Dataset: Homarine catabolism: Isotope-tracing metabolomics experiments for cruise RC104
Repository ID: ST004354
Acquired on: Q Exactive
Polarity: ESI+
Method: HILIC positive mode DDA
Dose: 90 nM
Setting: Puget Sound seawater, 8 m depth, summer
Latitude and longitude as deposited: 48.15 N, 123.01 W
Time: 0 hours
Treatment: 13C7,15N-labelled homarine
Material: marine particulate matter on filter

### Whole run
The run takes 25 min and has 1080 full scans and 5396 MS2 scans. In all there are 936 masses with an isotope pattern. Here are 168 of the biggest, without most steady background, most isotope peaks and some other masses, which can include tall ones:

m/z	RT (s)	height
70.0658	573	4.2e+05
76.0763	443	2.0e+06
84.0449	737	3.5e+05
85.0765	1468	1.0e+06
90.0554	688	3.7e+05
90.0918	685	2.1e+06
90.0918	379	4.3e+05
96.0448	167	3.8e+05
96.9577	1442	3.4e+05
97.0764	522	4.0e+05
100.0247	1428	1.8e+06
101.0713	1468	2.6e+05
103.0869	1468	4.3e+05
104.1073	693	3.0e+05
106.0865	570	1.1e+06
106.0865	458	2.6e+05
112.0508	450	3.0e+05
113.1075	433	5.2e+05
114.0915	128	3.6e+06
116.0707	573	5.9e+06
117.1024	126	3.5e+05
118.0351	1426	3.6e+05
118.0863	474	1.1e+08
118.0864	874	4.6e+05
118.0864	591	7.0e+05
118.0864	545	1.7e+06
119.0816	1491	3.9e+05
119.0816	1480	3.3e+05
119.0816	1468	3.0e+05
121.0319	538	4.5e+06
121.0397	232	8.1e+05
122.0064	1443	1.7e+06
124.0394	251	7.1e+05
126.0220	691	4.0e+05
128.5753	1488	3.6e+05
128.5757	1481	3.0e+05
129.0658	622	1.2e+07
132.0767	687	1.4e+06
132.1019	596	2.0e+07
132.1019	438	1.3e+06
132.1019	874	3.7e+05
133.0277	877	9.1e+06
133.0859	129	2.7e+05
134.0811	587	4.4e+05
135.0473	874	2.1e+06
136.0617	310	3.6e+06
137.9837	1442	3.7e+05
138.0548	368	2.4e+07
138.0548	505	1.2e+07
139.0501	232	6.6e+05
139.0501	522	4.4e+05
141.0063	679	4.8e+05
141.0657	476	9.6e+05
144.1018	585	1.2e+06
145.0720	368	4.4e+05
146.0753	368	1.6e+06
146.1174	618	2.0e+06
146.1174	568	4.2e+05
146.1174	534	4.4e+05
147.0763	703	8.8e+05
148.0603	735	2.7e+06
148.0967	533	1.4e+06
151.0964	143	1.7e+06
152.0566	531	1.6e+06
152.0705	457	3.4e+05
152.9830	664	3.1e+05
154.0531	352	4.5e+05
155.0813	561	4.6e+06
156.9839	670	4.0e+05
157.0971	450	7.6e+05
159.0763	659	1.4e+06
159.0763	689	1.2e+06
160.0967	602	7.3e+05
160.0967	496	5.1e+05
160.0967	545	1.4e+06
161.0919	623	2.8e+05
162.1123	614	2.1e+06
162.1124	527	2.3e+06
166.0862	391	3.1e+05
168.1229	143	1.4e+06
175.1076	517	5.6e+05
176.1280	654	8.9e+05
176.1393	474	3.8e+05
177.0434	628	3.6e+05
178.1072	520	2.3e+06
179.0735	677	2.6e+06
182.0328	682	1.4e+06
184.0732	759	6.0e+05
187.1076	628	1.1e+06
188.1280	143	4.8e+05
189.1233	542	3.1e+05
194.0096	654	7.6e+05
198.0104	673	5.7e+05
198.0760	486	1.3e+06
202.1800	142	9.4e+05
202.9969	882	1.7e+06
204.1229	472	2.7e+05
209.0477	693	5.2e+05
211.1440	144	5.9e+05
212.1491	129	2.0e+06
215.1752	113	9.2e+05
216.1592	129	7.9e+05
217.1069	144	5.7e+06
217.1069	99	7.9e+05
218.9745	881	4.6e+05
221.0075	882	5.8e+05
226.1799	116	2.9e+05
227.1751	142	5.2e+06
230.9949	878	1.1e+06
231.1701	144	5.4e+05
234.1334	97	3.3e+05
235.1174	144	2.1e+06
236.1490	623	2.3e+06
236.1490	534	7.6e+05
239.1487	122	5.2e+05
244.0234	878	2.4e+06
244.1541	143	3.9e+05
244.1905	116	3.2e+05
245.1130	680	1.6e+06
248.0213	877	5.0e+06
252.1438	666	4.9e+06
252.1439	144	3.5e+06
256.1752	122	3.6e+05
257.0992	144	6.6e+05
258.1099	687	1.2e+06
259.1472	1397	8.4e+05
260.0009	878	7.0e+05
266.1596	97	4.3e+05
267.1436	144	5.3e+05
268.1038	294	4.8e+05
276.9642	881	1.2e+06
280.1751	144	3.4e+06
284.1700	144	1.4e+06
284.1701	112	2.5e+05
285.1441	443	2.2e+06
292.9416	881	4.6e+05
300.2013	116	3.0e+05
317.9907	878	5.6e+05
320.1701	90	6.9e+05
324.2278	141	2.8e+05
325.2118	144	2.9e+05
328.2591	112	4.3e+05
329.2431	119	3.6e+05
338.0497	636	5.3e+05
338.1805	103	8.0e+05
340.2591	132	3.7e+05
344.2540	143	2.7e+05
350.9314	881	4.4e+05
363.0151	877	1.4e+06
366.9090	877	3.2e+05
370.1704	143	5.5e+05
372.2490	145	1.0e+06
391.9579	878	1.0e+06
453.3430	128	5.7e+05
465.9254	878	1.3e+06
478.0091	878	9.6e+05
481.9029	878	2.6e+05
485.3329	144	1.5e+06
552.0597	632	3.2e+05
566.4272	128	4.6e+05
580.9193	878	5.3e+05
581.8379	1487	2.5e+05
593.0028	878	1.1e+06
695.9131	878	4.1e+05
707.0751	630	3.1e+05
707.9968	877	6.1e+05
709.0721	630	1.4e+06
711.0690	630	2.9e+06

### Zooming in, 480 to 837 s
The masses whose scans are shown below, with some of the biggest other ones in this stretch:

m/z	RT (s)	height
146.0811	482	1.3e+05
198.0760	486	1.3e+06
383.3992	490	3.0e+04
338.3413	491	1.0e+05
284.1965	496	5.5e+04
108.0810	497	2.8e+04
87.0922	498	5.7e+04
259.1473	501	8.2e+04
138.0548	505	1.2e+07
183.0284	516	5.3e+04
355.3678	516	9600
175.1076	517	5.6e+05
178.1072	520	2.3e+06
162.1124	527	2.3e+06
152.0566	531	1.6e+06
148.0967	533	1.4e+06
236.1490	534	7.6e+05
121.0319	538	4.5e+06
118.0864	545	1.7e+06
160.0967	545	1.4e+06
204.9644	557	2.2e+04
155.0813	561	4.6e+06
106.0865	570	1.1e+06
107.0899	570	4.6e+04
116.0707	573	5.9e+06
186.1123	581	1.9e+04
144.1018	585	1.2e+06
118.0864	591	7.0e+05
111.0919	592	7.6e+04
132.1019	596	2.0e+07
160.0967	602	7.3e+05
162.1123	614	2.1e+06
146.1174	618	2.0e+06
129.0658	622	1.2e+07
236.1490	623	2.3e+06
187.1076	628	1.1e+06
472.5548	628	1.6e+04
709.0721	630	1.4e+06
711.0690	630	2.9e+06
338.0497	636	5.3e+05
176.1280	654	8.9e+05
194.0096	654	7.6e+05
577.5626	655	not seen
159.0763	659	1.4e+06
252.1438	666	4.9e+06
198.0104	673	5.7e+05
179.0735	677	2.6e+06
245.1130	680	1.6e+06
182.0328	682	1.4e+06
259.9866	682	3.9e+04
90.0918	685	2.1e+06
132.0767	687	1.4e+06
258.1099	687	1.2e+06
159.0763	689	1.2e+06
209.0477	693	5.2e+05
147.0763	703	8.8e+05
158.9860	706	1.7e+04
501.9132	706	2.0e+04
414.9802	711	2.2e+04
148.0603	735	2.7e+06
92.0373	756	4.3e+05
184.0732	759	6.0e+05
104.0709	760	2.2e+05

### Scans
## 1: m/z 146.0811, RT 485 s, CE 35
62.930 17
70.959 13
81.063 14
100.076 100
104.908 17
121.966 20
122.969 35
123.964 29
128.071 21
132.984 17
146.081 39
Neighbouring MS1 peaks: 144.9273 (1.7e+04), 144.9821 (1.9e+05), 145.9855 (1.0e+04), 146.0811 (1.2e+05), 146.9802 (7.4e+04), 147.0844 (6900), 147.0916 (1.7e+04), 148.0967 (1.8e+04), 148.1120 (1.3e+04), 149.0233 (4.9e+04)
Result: The ion is C6H12NO3+.

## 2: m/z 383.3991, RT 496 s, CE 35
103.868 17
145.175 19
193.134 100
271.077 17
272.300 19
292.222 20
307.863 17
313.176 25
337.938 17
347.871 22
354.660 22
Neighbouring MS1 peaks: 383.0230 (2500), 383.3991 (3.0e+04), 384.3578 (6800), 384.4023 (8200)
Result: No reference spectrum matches. Tentative formulas, best first: C24H51N2O+ 0.11.

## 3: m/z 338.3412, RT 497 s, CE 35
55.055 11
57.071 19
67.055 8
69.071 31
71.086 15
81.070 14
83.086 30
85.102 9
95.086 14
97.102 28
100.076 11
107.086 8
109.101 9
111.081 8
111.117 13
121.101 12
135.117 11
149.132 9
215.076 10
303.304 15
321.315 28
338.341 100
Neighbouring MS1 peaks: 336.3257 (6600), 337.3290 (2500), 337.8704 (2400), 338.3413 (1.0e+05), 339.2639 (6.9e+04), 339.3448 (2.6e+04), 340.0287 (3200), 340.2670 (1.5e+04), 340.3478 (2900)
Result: Ion C22H44NO+, likely [M+H]+ of C22H43NO; structure open. Confidence 0.94. Class: Fatty Acyls.
Peak formulas, by exact mass: 338.341 precursor; 149.132 C11H17+; 135.117 C10H15+; 121.101 C9H13+; 111.117 C8H15+; 111.081 C7H11O+; 109.101 C8H13+; 107.086 C8H11+; 100.076 C5H10NO+; 97.102 C7H13+; 95.086 C7H11+; 85.102 C6H13+; 83.086 C6H11+; 81.070 C6H9+; 71.086 C5H11+; 69.071 C5H9+; 67.055 C5H7+; 57.071 C4H9+; 55.055 C4H7+

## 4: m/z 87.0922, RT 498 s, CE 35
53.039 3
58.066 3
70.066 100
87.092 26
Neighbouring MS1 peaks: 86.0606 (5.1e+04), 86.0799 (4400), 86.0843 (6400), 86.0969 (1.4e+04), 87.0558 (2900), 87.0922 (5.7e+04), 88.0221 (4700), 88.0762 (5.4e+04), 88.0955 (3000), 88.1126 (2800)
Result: Ion C4H11N2+, likely [M+H]+ of C4H10N2; structure open. Confidence 0.87.
Peak formulas, by exact mass: 87.092 precursor; 70.066 C4H8N+ (NH3 lost)

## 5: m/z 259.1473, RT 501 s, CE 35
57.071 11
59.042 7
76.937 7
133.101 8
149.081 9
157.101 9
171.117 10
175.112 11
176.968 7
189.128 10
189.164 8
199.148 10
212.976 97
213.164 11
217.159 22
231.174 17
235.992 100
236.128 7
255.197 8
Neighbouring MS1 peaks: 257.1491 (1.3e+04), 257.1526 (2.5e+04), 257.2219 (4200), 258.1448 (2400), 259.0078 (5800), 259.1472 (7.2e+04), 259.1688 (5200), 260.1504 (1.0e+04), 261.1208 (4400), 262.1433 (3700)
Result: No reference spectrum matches. No confident formula. Low-mass fragments fit 171.117 C13H15+, 157.101 C12H13+, 133.101 C10H13+.

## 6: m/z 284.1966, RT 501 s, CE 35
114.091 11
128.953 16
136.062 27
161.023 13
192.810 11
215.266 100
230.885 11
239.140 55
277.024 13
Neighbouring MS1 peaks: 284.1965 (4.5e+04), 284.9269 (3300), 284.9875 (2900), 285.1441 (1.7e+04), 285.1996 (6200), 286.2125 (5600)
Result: Ion formula probably C14H26N3O3+. This scan alone may not settle the call.

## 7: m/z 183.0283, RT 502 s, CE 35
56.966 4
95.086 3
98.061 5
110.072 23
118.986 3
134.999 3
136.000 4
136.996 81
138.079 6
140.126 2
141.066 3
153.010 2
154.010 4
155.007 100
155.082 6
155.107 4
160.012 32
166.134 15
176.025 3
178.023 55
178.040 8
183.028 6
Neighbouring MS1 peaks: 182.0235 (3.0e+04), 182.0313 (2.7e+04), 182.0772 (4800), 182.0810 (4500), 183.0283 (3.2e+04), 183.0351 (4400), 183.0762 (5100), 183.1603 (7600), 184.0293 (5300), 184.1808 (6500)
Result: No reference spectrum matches. No confident formula.

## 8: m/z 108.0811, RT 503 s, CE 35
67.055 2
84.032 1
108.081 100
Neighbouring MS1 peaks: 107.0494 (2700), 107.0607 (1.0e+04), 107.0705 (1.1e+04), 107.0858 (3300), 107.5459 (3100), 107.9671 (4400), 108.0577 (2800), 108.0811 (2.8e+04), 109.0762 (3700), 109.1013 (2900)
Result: The ion is C7H10N+. This scan alone may not settle the call. Confidence 0.98.
Peak formulas, by exact mass: 108.081 precursor; 67.055 C5H7+ (C2H3N lost)

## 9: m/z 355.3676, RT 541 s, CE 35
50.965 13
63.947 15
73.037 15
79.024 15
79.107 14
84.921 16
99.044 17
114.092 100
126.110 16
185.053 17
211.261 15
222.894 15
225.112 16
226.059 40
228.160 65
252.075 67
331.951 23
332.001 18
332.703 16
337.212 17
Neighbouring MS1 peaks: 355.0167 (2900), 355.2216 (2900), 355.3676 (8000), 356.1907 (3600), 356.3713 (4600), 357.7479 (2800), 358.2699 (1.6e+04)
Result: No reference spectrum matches. No confident formula. Low-mass fragments fit 114.092 C6H12NO+, 99.044 C5H7O2+.

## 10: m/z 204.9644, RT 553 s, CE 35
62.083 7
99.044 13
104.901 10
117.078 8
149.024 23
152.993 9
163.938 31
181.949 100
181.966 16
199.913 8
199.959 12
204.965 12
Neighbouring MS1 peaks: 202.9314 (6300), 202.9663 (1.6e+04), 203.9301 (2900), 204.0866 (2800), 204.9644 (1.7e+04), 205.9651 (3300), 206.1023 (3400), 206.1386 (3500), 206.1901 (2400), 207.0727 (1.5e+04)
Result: Likely inorganic or metal-containing ion. Confidence 0.80.

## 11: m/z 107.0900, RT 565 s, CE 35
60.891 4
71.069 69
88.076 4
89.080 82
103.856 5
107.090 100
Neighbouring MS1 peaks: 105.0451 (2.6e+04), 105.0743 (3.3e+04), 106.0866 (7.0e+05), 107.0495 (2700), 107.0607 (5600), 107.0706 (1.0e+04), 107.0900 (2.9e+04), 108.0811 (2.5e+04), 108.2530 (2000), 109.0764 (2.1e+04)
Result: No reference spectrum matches. No confident formula. Losses from the precursor: H2O to 89.080, 2 H2O to 71.069.

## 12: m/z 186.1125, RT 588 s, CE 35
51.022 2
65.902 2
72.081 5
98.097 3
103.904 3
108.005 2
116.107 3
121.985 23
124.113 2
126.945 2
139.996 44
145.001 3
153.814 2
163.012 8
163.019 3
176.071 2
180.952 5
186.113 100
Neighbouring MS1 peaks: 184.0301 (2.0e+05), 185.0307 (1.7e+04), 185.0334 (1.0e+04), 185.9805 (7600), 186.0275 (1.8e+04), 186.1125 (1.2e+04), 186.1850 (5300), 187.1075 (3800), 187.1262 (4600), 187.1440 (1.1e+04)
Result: Ion formula probably C9H16NO3+. This scan alone may not settle the call. The spectrum may be mixed.

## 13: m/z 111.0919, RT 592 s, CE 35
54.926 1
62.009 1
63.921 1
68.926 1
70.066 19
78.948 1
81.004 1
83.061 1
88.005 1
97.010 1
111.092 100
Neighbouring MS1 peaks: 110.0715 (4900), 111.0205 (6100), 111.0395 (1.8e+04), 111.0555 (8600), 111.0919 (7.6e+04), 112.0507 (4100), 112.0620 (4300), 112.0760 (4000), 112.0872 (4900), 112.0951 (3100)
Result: The ion is C6H11N2+. This scan alone may not settle the call. Confidence 0.97.
Peak formulas, by exact mass: 111.092 precursor; 83.061 C4H7N2+ (C2H4 lost); 70.066 C4H8N+ (C2H3N lost)

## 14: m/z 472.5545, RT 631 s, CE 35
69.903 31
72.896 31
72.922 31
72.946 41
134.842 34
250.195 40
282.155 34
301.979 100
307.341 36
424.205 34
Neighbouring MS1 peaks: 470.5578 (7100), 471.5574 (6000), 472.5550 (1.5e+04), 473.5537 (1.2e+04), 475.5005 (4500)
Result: Likely inorganic or metal-containing ion. Confidence 0.65.

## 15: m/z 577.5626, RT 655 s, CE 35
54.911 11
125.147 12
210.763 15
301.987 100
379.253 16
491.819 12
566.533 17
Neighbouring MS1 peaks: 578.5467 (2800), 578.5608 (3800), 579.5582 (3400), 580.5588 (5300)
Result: Likely inorganic or metal-containing ion. Confidence 0.65.

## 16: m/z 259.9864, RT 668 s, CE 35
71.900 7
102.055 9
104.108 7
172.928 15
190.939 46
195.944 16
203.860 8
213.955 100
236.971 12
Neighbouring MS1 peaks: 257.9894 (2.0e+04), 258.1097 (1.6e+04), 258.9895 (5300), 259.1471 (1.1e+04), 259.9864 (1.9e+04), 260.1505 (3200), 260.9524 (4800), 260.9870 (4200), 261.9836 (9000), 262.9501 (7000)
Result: Likely inorganic or metal-containing ion. Confidence 0.80.

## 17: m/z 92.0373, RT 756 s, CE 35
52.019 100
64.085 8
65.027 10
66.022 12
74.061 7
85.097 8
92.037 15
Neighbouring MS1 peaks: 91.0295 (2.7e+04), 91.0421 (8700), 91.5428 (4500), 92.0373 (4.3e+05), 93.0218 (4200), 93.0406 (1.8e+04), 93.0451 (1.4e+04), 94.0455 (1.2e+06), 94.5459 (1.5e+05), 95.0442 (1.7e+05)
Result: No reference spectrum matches. No confident formula. Losses from the precursor: HCN to 65.027.

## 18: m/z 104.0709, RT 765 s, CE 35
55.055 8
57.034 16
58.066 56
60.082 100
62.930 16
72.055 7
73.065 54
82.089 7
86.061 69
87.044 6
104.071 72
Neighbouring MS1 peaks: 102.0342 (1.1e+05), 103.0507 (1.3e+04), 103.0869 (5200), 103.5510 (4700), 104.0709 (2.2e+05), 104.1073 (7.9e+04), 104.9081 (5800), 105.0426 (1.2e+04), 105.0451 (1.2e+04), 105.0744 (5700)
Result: Tentatively 3-aminoisobutanoic acid, CC(CN)C(=O)O (C4H9NO2, [M+H]+). Confidence 0.70.
Structure candidates for C4H9NO2 [M+H]+, most likely first: 3-aminoisobutanoic acid, CC(CN)C(=O)O 0.70; something else 0.30
Peak formulas, by exact mass: 104.071 precursor; 87.044 C4H7O2+ (NH3 lost); 86.061 C4H8NO+ (H2O lost); 60.082 C3H10N+ (CO2 lost); 58.066 C3H8N+ (CH2O2 lost); 57.034 C3H5O+ (CH5NO lost)

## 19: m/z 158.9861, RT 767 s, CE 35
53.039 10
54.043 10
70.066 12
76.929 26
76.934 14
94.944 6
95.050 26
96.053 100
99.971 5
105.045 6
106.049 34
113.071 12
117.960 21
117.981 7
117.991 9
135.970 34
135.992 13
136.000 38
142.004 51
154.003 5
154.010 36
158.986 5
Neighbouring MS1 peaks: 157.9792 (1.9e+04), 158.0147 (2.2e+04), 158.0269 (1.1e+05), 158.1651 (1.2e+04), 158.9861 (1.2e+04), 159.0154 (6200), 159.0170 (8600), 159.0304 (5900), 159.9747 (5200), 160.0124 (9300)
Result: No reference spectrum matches. No confident formula. The spectrum may be mixed.

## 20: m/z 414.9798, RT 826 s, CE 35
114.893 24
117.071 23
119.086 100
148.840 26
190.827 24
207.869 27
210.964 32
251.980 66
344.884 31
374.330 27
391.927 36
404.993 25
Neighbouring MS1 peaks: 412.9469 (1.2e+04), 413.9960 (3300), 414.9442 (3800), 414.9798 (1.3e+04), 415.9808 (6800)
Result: Likely inorganic or metal-containing ion. Confidence 0.65.

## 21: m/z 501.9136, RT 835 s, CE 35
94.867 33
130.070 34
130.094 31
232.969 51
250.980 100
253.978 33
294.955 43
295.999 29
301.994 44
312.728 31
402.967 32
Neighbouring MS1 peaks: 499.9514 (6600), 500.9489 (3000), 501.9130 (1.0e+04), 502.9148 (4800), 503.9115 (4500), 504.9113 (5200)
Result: Likely inorganic or metal-containing ion. Confidence 0.65.

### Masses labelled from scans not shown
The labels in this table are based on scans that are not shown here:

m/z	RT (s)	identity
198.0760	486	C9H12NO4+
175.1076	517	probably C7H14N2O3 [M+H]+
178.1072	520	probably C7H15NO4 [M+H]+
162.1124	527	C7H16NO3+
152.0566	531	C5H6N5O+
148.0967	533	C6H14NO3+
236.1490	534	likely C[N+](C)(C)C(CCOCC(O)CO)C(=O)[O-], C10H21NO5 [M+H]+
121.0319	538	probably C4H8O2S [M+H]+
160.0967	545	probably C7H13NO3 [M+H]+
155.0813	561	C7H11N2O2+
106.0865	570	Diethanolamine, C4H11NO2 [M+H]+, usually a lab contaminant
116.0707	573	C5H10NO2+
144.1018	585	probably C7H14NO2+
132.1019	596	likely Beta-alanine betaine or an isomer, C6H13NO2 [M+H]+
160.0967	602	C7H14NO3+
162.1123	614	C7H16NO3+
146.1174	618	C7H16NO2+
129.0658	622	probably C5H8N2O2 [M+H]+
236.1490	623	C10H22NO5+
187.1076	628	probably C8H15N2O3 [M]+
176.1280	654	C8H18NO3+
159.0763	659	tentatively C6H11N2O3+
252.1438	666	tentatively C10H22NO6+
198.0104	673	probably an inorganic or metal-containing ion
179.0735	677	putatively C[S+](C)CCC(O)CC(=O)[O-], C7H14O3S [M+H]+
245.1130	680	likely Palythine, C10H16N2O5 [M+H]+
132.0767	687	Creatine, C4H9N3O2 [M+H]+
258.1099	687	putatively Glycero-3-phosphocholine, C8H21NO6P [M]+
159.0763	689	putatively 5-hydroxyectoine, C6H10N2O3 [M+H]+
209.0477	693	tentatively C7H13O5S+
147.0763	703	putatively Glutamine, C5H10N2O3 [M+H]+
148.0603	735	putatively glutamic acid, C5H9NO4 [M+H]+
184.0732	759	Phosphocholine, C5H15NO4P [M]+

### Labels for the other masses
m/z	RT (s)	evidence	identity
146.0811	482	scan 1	probably C6H12NO3+
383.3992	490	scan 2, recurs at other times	unassigned (perhaps background, or a peak's tail)
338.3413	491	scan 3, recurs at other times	probably C22H43NO [M+H]+ (perhaps background, or a peak's tail)
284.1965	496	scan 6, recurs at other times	tentatively C14H26N3O3+ (perhaps background, or a peak's tail)
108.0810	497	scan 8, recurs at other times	probably C7H10N+ (perhaps background, or a peak's tail)
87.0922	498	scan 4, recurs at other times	probably C4H10N2 [M+H]+ (perhaps background, or a peak's tail)
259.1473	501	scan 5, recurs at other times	unassigned (perhaps background, or a peak's tail)
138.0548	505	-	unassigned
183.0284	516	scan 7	unassigned
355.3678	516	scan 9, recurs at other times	unassigned (perhaps background, or a peak's tail)
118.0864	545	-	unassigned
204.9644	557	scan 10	probably an inorganic or metal-containing ion
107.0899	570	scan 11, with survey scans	probably an isotope peak of 106.0865
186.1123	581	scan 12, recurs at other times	tentatively C9H16NO3+ (the spectrum may be mixed) (perhaps background, or a peak's tail)
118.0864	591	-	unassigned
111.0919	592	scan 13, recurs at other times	probably C6H11N2+ (perhaps background, or a peak's tail)
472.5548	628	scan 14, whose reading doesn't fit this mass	unassigned
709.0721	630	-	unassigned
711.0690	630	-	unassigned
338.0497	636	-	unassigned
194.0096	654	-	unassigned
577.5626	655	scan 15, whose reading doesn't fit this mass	unassigned
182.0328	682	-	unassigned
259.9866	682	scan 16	probably an inorganic or metal-containing ion
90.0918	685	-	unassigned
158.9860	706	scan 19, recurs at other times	unassigned (perhaps background, or a peak's tail)
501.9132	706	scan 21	probably an inorganic or metal-containing ion
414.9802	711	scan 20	probably an inorganic or metal-containing ion
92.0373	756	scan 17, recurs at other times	unassigned (perhaps background, or a peak's tail)
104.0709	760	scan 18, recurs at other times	tentatively 3-aminoisobutanoic acid, C4H9NO2 [M+H]+ (perhaps background, or a peak's tail)